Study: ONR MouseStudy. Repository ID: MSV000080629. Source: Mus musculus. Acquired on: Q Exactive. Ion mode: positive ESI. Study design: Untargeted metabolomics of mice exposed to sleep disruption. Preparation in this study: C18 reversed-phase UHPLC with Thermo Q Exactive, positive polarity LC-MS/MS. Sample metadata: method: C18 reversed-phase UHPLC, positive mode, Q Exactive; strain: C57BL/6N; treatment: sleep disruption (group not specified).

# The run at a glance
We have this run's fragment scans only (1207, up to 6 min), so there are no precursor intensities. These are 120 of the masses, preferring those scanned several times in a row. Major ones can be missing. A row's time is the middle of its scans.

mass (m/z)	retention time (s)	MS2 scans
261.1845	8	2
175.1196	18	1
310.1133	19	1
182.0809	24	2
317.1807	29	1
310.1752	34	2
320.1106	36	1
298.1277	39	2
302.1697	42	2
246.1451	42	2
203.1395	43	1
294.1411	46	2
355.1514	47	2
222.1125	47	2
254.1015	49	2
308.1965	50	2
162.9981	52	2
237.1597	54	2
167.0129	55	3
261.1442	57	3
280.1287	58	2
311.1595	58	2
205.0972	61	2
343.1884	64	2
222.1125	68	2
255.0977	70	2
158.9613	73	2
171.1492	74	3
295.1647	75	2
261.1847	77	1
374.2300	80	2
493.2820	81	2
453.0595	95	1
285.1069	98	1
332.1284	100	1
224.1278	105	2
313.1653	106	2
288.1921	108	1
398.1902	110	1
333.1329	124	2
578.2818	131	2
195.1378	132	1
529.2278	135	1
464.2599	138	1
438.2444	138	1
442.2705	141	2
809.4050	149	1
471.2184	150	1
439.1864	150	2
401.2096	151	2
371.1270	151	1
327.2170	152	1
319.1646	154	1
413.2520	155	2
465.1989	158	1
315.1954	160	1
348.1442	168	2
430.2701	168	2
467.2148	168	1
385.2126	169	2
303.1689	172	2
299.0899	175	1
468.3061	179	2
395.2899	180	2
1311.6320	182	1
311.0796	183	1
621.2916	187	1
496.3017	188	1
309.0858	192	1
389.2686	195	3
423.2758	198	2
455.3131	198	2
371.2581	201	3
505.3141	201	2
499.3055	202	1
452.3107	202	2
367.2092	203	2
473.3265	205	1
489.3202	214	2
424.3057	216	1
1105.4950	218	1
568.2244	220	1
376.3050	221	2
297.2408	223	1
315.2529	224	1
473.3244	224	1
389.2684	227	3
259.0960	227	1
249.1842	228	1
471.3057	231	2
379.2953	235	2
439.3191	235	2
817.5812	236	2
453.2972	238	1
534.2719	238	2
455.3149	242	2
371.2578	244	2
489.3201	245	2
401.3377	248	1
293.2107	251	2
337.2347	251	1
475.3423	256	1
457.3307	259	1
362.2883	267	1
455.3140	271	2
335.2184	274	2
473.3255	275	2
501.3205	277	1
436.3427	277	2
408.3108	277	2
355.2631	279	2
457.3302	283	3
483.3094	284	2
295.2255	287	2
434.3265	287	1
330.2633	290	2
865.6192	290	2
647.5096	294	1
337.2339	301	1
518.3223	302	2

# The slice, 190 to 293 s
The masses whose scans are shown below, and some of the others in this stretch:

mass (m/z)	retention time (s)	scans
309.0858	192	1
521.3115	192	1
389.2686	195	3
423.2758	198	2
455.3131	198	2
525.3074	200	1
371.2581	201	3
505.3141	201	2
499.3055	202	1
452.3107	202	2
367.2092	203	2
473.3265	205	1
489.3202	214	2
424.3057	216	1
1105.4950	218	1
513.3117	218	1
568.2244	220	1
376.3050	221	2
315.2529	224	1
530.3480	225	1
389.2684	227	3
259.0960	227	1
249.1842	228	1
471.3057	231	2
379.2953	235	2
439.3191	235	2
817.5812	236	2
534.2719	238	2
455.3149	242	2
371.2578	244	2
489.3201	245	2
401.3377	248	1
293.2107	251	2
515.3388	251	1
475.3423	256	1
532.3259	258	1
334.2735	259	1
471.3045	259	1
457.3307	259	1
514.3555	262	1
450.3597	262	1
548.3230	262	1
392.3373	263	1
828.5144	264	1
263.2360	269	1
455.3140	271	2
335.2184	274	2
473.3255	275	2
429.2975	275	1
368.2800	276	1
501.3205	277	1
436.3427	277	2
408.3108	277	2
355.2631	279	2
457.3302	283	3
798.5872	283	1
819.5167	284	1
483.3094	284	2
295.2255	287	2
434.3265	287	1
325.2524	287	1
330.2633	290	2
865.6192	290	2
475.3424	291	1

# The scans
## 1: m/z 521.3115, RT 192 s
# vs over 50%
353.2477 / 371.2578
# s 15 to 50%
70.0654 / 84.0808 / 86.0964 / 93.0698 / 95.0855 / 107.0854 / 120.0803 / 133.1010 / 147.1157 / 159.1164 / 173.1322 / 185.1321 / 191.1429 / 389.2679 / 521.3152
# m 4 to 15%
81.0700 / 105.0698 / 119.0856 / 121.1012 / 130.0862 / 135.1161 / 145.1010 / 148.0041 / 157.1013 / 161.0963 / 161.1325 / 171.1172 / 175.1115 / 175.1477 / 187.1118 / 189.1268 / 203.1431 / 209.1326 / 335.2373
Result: Precursor loses C5H8O4 to 389.2679. Small ions: 173.1322 C13H17+, 171.1172 C13H15+, 161.1325 C12H17+, 159.1164 C12H15+, 157.1013 C12H13+, 145.1010 C11H13+, 135.1161 C10H15+, 133.1010 C10H13+, 121.1012 C9H13+, 120.0803 C8H10N+, 119.0856 C9H11+, 107.0854 C8H11+, 105.0698 C8H9+, 95.0855 C7H11+, 93.0698 C7H9+, 86.0964 C5H12N+, 84.0808 C5H10N+, 81.0700 C6H9+, 70.0654 C4H8N+.

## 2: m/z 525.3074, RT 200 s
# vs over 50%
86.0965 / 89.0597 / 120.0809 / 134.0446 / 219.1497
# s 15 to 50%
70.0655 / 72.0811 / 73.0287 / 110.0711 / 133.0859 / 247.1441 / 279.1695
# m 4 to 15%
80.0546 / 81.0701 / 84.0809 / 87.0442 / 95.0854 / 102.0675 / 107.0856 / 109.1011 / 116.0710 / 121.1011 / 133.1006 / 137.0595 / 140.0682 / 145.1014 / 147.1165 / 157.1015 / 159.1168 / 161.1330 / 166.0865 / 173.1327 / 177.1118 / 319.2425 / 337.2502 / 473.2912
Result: Likely formula C29H40N4O5 ([M+H]+, ion C29H41N4O5+).
Fragment ions:
337.2502 C19H33N2O3+
319.2425 C24H31+
279.1695 C15H23N2O3+
247.1441 C14H19N2O2+
219.1497 C13H19N2O+
173.1327 C13H17+
166.0865 C9H12NO2+
161.1330 C12H17+
159.1168 C12H15+
157.1015 C12H13+
147.1165 C11H15+
145.1014 C11H13+
140.0682 C5H8N4O+•
137.0595 C8H9O2+
134.0446 C4H8NO4+
133.1006 C10H13+
121.1011 C9H13+
120.0809 C8H10N+
116.0710 C5H10NO2+
110.0711 C5H8N3+
109.1011 C8H13+
107.0856 C8H11+
95.0854 C7H11+
87.0442 C4H7O2+
86.0965 C5H12N+
84.0809 C5H10N+
81.0701 C6H9+
73.0287 C3H5O2+
72.0811 C4H10N+
70.0655 C4H8N+

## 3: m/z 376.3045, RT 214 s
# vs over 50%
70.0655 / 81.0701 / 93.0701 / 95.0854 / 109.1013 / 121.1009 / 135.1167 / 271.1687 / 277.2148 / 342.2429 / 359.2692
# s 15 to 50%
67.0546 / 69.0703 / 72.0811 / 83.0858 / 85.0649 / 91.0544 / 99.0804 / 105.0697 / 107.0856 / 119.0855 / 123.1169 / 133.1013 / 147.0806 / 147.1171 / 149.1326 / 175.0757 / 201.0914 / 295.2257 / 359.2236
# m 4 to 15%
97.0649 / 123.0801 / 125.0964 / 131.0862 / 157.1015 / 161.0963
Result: Tentative composition C20H42NO5+. Another ion of the same compound would help confirm this.
Fragment ions:
295.2257 C18H31O3+
277.2148 C18H29O2+
161.0963 C11H13O+
157.1015 C12H13+
149.1326 C11H17+
147.1171 C11H15+
147.0806 C10H11O+
135.1167 C10H15+
133.1013 C10H13+
131.0862 C10H11+
125.0964 C8H13O+
123.1169 C9H15+
123.0801 C8H11O+
121.1009 C9H13+
119.0855 C9H11+
109.1013 C8H13+
107.0856 C8H11+
105.0697 C8H9+
99.0804 C6H11O+
97.0649 C6H9O+
95.0854 C7H11+
93.0701 C7H9+
91.0544 C7H7+
85.0649 C5H9O+
83.0858 C6H11+
81.0701 C6H9+
69.0703 C5H9+
67.0546 C5H7+

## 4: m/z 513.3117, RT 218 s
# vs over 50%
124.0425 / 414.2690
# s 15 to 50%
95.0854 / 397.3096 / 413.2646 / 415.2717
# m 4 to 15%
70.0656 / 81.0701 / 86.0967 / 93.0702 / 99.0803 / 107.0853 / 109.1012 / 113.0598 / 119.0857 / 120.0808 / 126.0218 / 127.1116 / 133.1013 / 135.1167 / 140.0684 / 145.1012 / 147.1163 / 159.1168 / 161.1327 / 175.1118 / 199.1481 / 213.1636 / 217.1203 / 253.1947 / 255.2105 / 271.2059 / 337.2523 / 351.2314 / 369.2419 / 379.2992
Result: Small ions: 161.1327 C12H17+, 159.1168 C12H15+, 147.1163 C11H15+, 145.1012 C11H13+, 135.1167 C10H15+, 133.1013 C10H13+, 120.0808 C8H10N+, 119.0857 C9H11+, 109.1012 C8H13+, 107.0853 C8H11+, 95.0854 C7H11+, 86.0967 C5H12N+, 81.0701 C6H9+.

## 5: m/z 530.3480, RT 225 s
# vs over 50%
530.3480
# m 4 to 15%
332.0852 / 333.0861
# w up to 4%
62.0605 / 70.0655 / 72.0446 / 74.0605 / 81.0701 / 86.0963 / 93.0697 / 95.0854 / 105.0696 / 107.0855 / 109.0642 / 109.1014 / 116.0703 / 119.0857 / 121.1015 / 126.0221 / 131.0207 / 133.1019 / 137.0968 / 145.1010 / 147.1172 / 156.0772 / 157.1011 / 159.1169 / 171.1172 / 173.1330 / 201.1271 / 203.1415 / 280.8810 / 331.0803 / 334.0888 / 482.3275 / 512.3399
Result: Tentative composition C28H52NO6S+. This scan alone may not settle the call.
Fragment ions:
530.3480 precursor
512.3399 C28H50NO5S+ (H2O lost)
482.3275 C27H48NO4S+ (CH4O2 lost)
201.1271 C14H17O+
173.1330 C13H17+
171.1172 C13H15+
159.1169 C12H15+
157.1011 C12H13+
147.1172 C11H15+
145.1010 C11H13+
137.0968 C9H13O+
133.1019 C10H13+
126.0221 C2H8NO3S+
121.1015 C9H13+
119.0857 C9H11+
116.0703 C5H10NO2+
109.1014 C8H13+
109.0642 C7H9O+
107.0855 C8H11+
105.0696 C8H9+
95.0854 C7H11+
93.0697 C7H9+
86.0963 C5H12N+
81.0701 C6H9+
74.0605 C3H8NO+
72.0446 C3H6NO+
70.0655 C4H8N+
62.0605 C2H8NO+

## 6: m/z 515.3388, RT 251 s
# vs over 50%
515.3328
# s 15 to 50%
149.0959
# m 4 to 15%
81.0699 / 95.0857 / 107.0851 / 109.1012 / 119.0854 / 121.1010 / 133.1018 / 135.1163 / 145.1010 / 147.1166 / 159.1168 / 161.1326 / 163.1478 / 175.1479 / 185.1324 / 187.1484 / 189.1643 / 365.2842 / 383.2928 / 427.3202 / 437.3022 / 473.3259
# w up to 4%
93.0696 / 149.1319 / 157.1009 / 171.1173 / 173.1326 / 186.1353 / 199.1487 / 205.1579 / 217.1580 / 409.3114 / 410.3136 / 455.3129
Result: C31H47O6+ fits the precursor's mass; [M+H]+ of C31H46O6. Structure not assigned.
Fragment ions:
515.3328 precursor
473.3259 C29H45O5+ (C2H2O lost)
455.3129 C29H43O4+ (C2H4O2 lost)
437.3022 C29H41O3+ (C2H6O3 lost)
427.3202 C28H43O3+ (C3H4O3 lost)
409.3114 C28H41O2+
383.2928 C26H39O2+
365.2842 C26H37O+
217.1580 C15H21O+
205.1579 C14H21O+
199.1487 C15H19+
189.1643 C14H21+
187.1484 C14H19+
185.1324 C14H17+
175.1479 C13H19+
173.1326 C13H17+
171.1173 C13H15+
163.1478 C12H19+
161.1326 C12H17+
159.1168 C12H15+
157.1009 C12H13+
149.1319 C11H17+
149.0959 C10H13O+
147.1166 C11H15+
145.1010 C11H13+
135.1163 C10H15+
133.1018 C10H13+
121.1010 C9H13+
119.0854 C9H11+
109.1012 C8H13+
107.0851 C8H11+
95.0857 C7H11+
93.0696 C7H9+
81.0699 C6H9+

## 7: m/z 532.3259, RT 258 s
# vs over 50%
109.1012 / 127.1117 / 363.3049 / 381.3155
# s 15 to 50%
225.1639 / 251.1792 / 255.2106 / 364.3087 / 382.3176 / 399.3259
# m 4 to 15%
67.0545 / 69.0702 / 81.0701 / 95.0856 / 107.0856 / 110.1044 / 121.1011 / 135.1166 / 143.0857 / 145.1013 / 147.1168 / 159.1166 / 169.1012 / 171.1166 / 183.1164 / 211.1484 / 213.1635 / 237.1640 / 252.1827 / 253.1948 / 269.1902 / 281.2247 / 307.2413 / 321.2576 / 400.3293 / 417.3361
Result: Tentative composition C27H50NO7S+.
Fragment ions:
321.2576 C24H33+
281.2247 C21H29+
269.1902 C19H25O+
255.2106 C19H27+
253.1948 C19H25+
251.1792 C19H23+
237.1640 C18H21+
225.1639 C17H21+
213.1635 C16H21+
211.1484 C16H19+
183.1164 C14H15+
171.1166 C13H15+
169.1012 C13H13+
159.1166 C12H15+
147.1168 C11H15+
145.1013 C11H13+
143.0857 C11H11+
135.1166 C10H15+
127.1117 C8H15O+
121.1011 C9H13+
109.1012 C8H13+
107.0856 C8H11+
95.0856 C7H11+
81.0701 C6H9+
69.0702 C5H9+
67.0545 C5H7+

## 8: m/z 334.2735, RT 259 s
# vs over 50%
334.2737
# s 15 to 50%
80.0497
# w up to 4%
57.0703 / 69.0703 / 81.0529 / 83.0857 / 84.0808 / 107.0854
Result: Likely 16-pyridin-1-ium-1-ylhexadecanoic acid, O=C(O)CCCCCCCCCCCCCCC[n+]1ccccc1 or a close isomer (C21H36NO2, [M]+).
Fragment ions:
334.2737 precursor
107.0854 C8H11+
84.0808 C5H10N+
83.0857 C6H11+
80.0497 C5H6N+
69.0703 C5H9+
57.0703 C4H9+

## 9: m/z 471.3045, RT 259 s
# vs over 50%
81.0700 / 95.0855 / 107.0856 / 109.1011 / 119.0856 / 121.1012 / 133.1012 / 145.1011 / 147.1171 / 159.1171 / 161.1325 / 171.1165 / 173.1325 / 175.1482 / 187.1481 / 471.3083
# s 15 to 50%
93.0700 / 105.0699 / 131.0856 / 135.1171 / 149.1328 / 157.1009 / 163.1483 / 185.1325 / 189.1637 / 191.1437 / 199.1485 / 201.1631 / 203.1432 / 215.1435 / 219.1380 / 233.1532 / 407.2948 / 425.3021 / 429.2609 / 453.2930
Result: Likely formula C27H44O5 ([M+Na]+, ion C27H44NaO5+). Another ion of the same compound would help confirm this.
Fragment ions:
471.3083 precursor
429.2609 C24H38NaO5+ (C3H6 lost)
425.3021 C26H42NaO3+ (CH2O2 lost)
233.1532 C15H21O2+
219.1380 C14H19O2+
215.1435 C15H19O+
203.1432 C14H19O+
201.1631 C15H21+
199.1485 C15H19+
191.1437 C13H19O+
189.1637 C14H21+
187.1481 C14H19+
185.1325 C14H17+
175.1482 C13H19+
173.1325 C13H17+
171.1165 C13H15+
163.1483 C12H19+
161.1325 C12H17+
159.1171 C12H15+
157.1009 C12H13+
149.1328 C11H17+
147.1171 C11H15+
145.1011 C11H13+
135.1171 C10H15+
133.1012 C10H13+
131.0856 C10H11+
121.1012 C9H13+
119.0856 C9H11+
109.1011 C8H13+
107.0856 C8H11+
105.0699 C8H9+
95.0855 C7H11+
93.0700 C7H9+
81.0700 C6H9+

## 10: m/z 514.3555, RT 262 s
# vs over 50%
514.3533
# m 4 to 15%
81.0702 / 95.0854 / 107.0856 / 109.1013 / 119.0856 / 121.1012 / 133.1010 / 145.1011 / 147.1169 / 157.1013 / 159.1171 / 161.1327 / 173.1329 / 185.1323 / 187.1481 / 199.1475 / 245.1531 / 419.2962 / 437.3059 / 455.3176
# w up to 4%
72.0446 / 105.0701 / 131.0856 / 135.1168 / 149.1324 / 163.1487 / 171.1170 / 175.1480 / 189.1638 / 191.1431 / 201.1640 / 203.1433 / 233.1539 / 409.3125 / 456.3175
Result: Tentative composition C31H48NO5+. This scan alone may not settle the call.
Fragment ions:
514.3533 precursor
455.3176 C29H43O4+ (C2H5NO lost)
437.3059 C29H41O3+ (C2H7NO2 lost)
419.2962 C29H39O2+
409.3125 C28H41O2+
245.1531 C16H21O2+
233.1539 C15H21O2+
203.1433 C14H19O+
201.1640 C15H21+
199.1475 C15H19+
191.1431 C13H19O+
189.1638 C14H21+
187.1481 C14H19+
185.1323 C14H17+
175.1480 C13H19+
173.1329 C13H17+
171.1170 C13H15+
163.1487 C12H19+
161.1327 C12H17+
159.1171 C12H15+
157.1013 C12H13+
149.1324 C11H17+
147.1169 C11H15+
145.1011 C11H13+
135.1168 C10H15+
133.1010 C10H13+
131.0856 C10H11+
121.1012 C9H13+
119.0856 C9H11+
109.1013 C8H13+
107.0856 C8H11+
105.0701 C8H9+
95.0854 C7H11+
81.0702 C6H9+
72.0446 C3H6NO+

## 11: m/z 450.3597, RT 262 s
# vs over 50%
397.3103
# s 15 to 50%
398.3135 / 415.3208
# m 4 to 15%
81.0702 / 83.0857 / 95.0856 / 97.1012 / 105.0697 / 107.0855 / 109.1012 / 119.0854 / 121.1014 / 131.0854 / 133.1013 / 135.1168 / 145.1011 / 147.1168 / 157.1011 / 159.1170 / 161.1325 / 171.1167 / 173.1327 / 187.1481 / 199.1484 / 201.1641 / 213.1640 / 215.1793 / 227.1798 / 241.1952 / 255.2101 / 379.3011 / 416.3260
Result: Likely formula C27H44O4 ([M+NH4]+, ion C27H48NO4+). Class: Steroids and steroid derivatives.
Fragment ions:
415.3208 C27H43O3+ (H2O + NH3 lost)
397.3103 C27H41O2+ (2 H2O + NH3 lost)
379.3011 C27H39O+
241.1952 C18H25+
227.1798 C17H23+
215.1793 C16H23+
213.1640 C16H21+
201.1641 C15H21+
199.1484 C15H19+
187.1481 C14H19+
173.1327 C13H17+
171.1167 C13H15+
161.1325 C12H17+
159.1170 C12H15+
157.1011 C12H13+
147.1168 C11H15+
145.1011 C11H13+
135.1168 C10H15+
133.1013 C10H13+
131.0854 C10H11+
121.1014 C9H13+
119.0854 C9H11+
109.1012 C8H13+
107.0855 C8H11+
105.0697 C8H9+
97.1012 C7H13+
95.0856 C7H11+
83.0857 C6H11+
81.0702 C6H9+
Chance of each structure for C27H44O4 [M+NH4]+:
3beta,7alpha-Dihydroxy-5-cholestenoate, CC(CCCC(C)C1CCC2C3C(O)C=C4CC(O)CCC4(C)C3CCC12C)C(=O)O (0.17)
CC(CCCC(C)C1CCC2C3=CCC4CC(O)CCC4(C)C3CC(O)C21C)C(=O)O (in silico) (0.03)
not listed (0.80)

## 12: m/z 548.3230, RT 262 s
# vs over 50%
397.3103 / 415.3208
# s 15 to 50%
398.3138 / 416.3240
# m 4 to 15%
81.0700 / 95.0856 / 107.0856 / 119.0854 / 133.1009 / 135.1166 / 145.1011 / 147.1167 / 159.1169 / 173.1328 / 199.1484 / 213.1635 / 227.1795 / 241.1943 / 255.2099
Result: Likely formula C27H46O8S ([M+NH4]+, ion C27H50NO8S+).

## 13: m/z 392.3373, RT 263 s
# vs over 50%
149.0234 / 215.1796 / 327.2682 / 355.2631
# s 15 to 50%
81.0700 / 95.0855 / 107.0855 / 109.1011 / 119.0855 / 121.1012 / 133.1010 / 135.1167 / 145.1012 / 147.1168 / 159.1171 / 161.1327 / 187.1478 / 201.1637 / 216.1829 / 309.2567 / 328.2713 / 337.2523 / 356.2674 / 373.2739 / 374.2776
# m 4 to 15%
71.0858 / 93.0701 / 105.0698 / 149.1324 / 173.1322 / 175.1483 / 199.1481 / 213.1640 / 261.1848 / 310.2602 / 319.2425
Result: Small ions: 173.1322 C13H17+, 161.1327 C12H17+, 159.1171 C12H15+, 149.1324 C11H17+, 147.1168 C11H15+, 145.1012 C11H13+, 135.1167 C10H15+, 133.1010 C10H13+, 121.1012 C9H13+, 119.0855 C9H11+, 109.1011 C8H13+, 107.0855 C8H11+, 105.0698 C8H9+, 95.0855 C7H11+, 93.0701 C7H9+, 81.0700 C6H9+, 71.0858 C5H11+.

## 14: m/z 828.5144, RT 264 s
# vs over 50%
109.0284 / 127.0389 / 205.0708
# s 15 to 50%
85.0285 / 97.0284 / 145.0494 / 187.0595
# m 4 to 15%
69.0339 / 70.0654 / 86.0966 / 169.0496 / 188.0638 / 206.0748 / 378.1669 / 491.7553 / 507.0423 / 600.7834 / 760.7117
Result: Tentative composition C43H74NO14+. Another ion of the same compound would help confirm this.
Fragment ions:
205.0708 C8H13O6+
187.0595 C8H11O5+
169.0496 C8H9O4+
145.0494 C6H9O4+
127.0389 C6H7O3+
109.0284 C6H5O2+
97.0284 C5H5O2+
85.0285 C4H5O2+
69.0339 C4H5O+

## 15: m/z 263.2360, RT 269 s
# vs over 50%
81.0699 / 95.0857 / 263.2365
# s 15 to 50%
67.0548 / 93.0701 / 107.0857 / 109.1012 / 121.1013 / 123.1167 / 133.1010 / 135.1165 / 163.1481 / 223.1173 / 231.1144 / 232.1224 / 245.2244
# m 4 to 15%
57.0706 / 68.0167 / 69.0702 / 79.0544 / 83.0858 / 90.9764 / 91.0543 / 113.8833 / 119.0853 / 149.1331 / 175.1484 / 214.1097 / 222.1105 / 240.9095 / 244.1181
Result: Ion formula C18H31O+; adduct and structure open. Class: Fatty Acyls.
Fragment ions:
263.2365 precursor
175.1484 C13H19+ (C5H12O lost)
163.1481 C12H19+
149.1331 C11H17+
135.1165 C10H15+
133.1010 C10H13+
123.1167 C9H15+
121.1013 C9H13+
119.0853 C9H11+
109.1012 C8H13+
107.0857 C8H11+
95.0857 C7H11+
93.0701 C7H9+
91.0543 C7H7+
83.0858 C6H11+
81.0699 C6H9+
79.0544 C6H7+
69.0702 C5H9+
67.0548 C5H7+
57.0706 C4H9+

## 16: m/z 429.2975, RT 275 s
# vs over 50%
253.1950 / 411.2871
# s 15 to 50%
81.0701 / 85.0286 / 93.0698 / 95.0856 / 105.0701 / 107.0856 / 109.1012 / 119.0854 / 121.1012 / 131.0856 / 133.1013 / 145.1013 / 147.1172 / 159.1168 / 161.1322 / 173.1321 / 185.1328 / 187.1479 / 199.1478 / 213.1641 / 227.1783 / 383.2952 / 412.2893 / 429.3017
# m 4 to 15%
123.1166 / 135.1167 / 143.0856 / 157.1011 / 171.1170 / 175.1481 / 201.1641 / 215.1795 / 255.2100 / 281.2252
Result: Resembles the [M+H-H2O]+ spectrum of diosgenin (CC1CCC2(OC1)OC1CC3C4CC=C5CC(O)CCC5(C)C4CCC3(C)C1C2C, m/z 397.3101); the precursor differs by +O2. Ion formula C27H41O4+. The link is tentative.
Fragment ions:
429.3017 precursor
411.2871 C27H39O3+ (H2O lost)
253.1950 C19H25+
227.1783 C17H23+
215.1795 C16H23+
213.1641 C16H21+
201.1641 C15H21+
199.1478 C15H19+
187.1479 C14H19+
185.1328 C14H17+
175.1481 C13H19+
173.1321 C13H17+
171.1170 C13H15+
161.1322 C12H17+
159.1168 C12H15+
157.1011 C12H13+
147.1172 C11H15+
145.1013 C11H13+
143.0856 C11H11+
135.1167 C10H15+
133.1013 C10H13+
131.0856 C10H11+
121.1012 C9H13+
119.0854 C9H11+
109.1012 C8H13+
107.0856 C8H11+
105.0701 C8H9+
95.0856 C7H11+
93.0698 C7H9+
81.0701 C6H9+

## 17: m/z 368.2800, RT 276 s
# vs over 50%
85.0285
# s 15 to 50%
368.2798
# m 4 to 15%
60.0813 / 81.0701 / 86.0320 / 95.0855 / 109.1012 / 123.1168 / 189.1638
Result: Ion formula C21H38NO4+; adduct and structure open. Class: Fatty Acyls.
Fragment ions:
368.2798 precursor
189.1638 C14H21+
123.1168 C9H15+
109.1012 C8H13+
95.0855 C7H11+
85.0285 C4H5O2+
81.0701 C6H9+
60.0813 C3H10N+

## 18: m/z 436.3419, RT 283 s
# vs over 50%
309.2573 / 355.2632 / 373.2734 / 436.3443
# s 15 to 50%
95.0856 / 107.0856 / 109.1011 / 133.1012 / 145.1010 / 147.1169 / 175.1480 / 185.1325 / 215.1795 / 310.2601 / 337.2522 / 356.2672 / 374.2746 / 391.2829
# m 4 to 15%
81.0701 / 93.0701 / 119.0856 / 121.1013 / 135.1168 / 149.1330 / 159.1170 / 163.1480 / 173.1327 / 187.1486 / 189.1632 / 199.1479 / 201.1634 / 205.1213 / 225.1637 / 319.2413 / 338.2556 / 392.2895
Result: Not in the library, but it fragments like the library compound (CC(CCC(=O)OCC(C)(C)N)C1CCC2C3CCC4CC(O)CCC4(C)C3CC(=O)C12C) offset by -26.0157 = -C2H2. Formula C26H45NO4, [M+H]+. The formula is firmer than the structure.
Fragment ions:
436.3443 precursor
373.2734 C24H37O3+
355.2632 C24H35O2+
337.2522 C24H33O+
319.2413 C24H31+
309.2573 C23H33+
225.1637 C17H21+
215.1795 C16H23+
201.1634 C15H21+
199.1479 C15H19+
189.1632 C14H21+
187.1486 C14H19+
185.1325 C14H17+
175.1480 C13H19+
173.1327 C13H17+
163.1480 C12H19+
159.1170 C12H15+
149.1330 C11H17+
147.1169 C11H15+
145.1010 C11H13+
135.1168 C10H15+
133.1012 C10H13+
121.1013 C9H13+
119.0856 C9H11+
109.1011 C8H13+
107.0856 C8H11+
95.0856 C7H11+
93.0701 C7H9+
81.0701 C6H9+

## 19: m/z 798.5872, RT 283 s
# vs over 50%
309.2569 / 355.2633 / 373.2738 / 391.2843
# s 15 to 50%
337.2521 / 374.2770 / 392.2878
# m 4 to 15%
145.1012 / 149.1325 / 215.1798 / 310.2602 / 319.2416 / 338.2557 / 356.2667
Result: Likely 12-Ketolithocholic acid, CC(CCC(=O)O)C1CCC2C3CCC4CC(O)CCC4(C)C3CC(=O)C12C or a close isomer (C24H38O4, [2M+NH4]+). Class: Steroids and steroid derivatives. Another ion of the same compound would help confirm this.
Fragment ions:
391.2843 C24H39O4+
373.2738 C24H37O3+
355.2633 C24H35O2+
337.2521 C24H33O+
319.2416 C24H31+
309.2569 C23H33+
215.1798 C16H23+
149.1325 C11H17+
145.1012 C11H13+

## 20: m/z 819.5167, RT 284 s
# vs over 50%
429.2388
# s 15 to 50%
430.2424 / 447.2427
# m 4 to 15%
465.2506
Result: Comes out with scan 19, and together they fit one molecule, C24H38O4, as [2M+NH4]+ there and [2M+K]+ here. So this ion is probably C48H76KO8+.
Fragment ions:
465.2506 C25H37O8+
447.2427 C31H36K+
429.2388 C24H38KO4+

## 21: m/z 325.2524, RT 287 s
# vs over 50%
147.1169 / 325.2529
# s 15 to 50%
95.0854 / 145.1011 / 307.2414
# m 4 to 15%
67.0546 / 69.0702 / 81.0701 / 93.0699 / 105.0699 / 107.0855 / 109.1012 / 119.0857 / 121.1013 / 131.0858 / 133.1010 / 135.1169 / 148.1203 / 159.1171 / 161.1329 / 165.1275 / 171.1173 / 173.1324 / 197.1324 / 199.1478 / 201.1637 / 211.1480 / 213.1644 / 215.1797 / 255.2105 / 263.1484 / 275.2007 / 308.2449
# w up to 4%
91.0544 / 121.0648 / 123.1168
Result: Ion formula C23H33O+; adduct and structure open.
Fragment ions:
325.2529 precursor
307.2414 C23H31+ (H2O lost)
255.2105 C19H27+ (C4H6O lost)
215.1797 C16H23+
213.1644 C16H21+
211.1480 C16H19+
201.1637 C15H21+
199.1478 C15H19+
197.1324 C15H17+
173.1324 C13H17+
171.1173 C13H15+
165.1275 C11H17O+
161.1329 C12H17+
159.1171 C12H15+
147.1169 C11H15+
145.1011 C11H13+
135.1169 C10H15+
133.1010 C10H13+
131.0858 C10H11+
123.1168 C9H15+
121.1013 C9H13+
121.0648 C8H9O+
119.0857 C9H11+
109.1012 C8H13+
107.0855 C8H11+
105.0699 C8H9+
95.0854 C7H11+
93.0699 C7H9+
91.0544 C7H7+
81.0701 C6H9+
69.0702 C5H9+
67.0546 C5H7+

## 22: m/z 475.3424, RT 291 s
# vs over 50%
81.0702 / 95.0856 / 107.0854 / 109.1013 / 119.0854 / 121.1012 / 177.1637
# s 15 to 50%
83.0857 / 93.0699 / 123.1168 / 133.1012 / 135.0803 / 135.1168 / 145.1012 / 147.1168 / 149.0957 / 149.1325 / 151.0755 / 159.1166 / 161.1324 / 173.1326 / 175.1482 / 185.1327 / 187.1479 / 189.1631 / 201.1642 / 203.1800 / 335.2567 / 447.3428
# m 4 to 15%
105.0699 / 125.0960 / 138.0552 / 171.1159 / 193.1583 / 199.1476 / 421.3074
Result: Level 3: related to the [M+H]+ ion of a known compound, C#CCOC(=O)C1(C)CCC2(C)CCC3(C)C(=C2C1)CC(=O)C1C2(C)CCC(OC(C)=O)C(C)(C)C2CCC13C, with -C6H4 (-76.0313 Da). Likely C29H46O5, observed as [M+H]+. The formula is firmer than the structure.
Fragment ions:
201.1642 C15H21+
199.1476 C15H19+
189.1631 C14H21+
187.1479 C14H19+
185.1327 C14H17+
177.1637 C13H21+
175.1482 C13H19+
173.1326 C13H17+
171.1159 C13H15+
161.1324 C12H17+
159.1166 C12H15+
149.1325 C11H17+
149.0957 C10H13O+
147.1168 C11H15+
145.1012 C11H13+
135.1168 C10H15+
135.0803 C9H11O+
133.1012 C10H13+
123.1168 C9H15+
121.1012 C9H13+
119.0854 C9H11+
109.1013 C8H13+
107.0854 C8H11+
105.0699 C8H9+
95.0856 C7H11+
93.0699 C7H9+
83.0857 C6H11+
81.0702 C6H9+

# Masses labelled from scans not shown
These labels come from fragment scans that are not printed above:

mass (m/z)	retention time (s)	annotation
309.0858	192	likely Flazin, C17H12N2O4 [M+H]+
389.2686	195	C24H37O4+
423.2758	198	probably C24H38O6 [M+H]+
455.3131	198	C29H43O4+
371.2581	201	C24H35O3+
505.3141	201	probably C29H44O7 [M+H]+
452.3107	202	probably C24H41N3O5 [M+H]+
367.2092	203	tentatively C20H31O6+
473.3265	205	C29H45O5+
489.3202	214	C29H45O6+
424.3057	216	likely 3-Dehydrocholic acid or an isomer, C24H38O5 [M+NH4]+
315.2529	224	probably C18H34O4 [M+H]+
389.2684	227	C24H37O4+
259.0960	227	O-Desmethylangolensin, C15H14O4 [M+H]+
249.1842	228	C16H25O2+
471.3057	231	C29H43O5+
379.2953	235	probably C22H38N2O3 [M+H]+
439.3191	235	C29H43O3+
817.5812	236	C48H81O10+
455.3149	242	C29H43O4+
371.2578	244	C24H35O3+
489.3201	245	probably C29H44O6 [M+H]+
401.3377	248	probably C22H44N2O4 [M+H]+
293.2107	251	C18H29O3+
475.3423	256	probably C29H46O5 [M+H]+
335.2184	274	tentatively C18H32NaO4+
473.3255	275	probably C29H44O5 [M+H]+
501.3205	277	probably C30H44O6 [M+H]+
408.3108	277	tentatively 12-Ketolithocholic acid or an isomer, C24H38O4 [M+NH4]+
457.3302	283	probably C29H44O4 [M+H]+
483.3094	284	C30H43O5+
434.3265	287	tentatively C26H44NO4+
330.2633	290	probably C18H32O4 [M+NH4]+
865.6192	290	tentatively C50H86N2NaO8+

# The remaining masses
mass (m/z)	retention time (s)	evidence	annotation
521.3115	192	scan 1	no label
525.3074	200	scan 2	probably C29H40N4O5 [M+H]+
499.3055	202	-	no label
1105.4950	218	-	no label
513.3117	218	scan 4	no label
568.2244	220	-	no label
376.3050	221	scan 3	tentatively C20H42NO5+
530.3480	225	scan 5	tentatively C28H52NO6S+
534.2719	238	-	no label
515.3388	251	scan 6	probably C31H46O6 [M+H]+
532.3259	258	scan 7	tentatively C27H50NO7S+
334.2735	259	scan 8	likely 16-pyridin-1-ium-1-ylhexadecanoic acid or an isomer, C21H36NO2 [M]+
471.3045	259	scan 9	probably C27H44O5 [M+Na]+
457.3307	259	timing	probably [M+H-H2O]+ of the molecule that gives 475.3423 (C29H46O5)
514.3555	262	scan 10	tentatively C31H48NO5+
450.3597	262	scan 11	probably C27H44O4 [M+NH4]+
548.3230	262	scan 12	probably C27H46O8S [M+NH4]+
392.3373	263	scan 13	no label
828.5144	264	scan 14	tentatively C43H74NO14+
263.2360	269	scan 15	C18H31O+
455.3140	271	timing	probably [M+H-H2O]+ of the molecule that gives 473.3255 (C29H44O5)
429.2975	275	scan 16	C27H41O4+
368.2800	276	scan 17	C21H38NO4+
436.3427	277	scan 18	probably C26H45NO4 [M+H]+
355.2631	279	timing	probably [M+H-2H2O]+ of the molecule that gives 798.5872 (likely 12-Ketolithocholic acid or an isomer)
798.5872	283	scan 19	likely 12-Ketolithocholic acid or an isomer, C24H38O4 [2M+NH4]+
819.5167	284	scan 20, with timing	probably [2M+K]+ of the molecule that gives 798.5872 (likely 12-Ketolithocholic acid or an isomer)
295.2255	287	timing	probably [M+H-H2O]+ of the molecule that gives 330.2633 (C18H32O4)
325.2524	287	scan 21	C23H33O+
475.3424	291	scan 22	probably C29H46O5 [M+H]+

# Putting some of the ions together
- At 256 s, 2 masses probably come from one molecule, C29H46O5: 475.3423 [M+H]+ and 457.3307 [M+H-H2O]+.
- At 275 s, 2 masses probably come from one molecule, C29H44O5: 473.3255 [M+H]+ and 455.3140 [M+H-H2O]+.
- At 283 s, 3 masses probably come from one molecule, likely 12-Ketolithocholic acid or an isomer (C24H38O4): 798.5872 [2M+NH4]+, 355.2631 [M+H-2H2O]+ and 819.5167 [2M+K]+.
- At 290 s, 2 masses probably come from one molecule, C18H32O4: 330.2633 [M+NH4]+ and 295.2255 [M+H-H2O]+.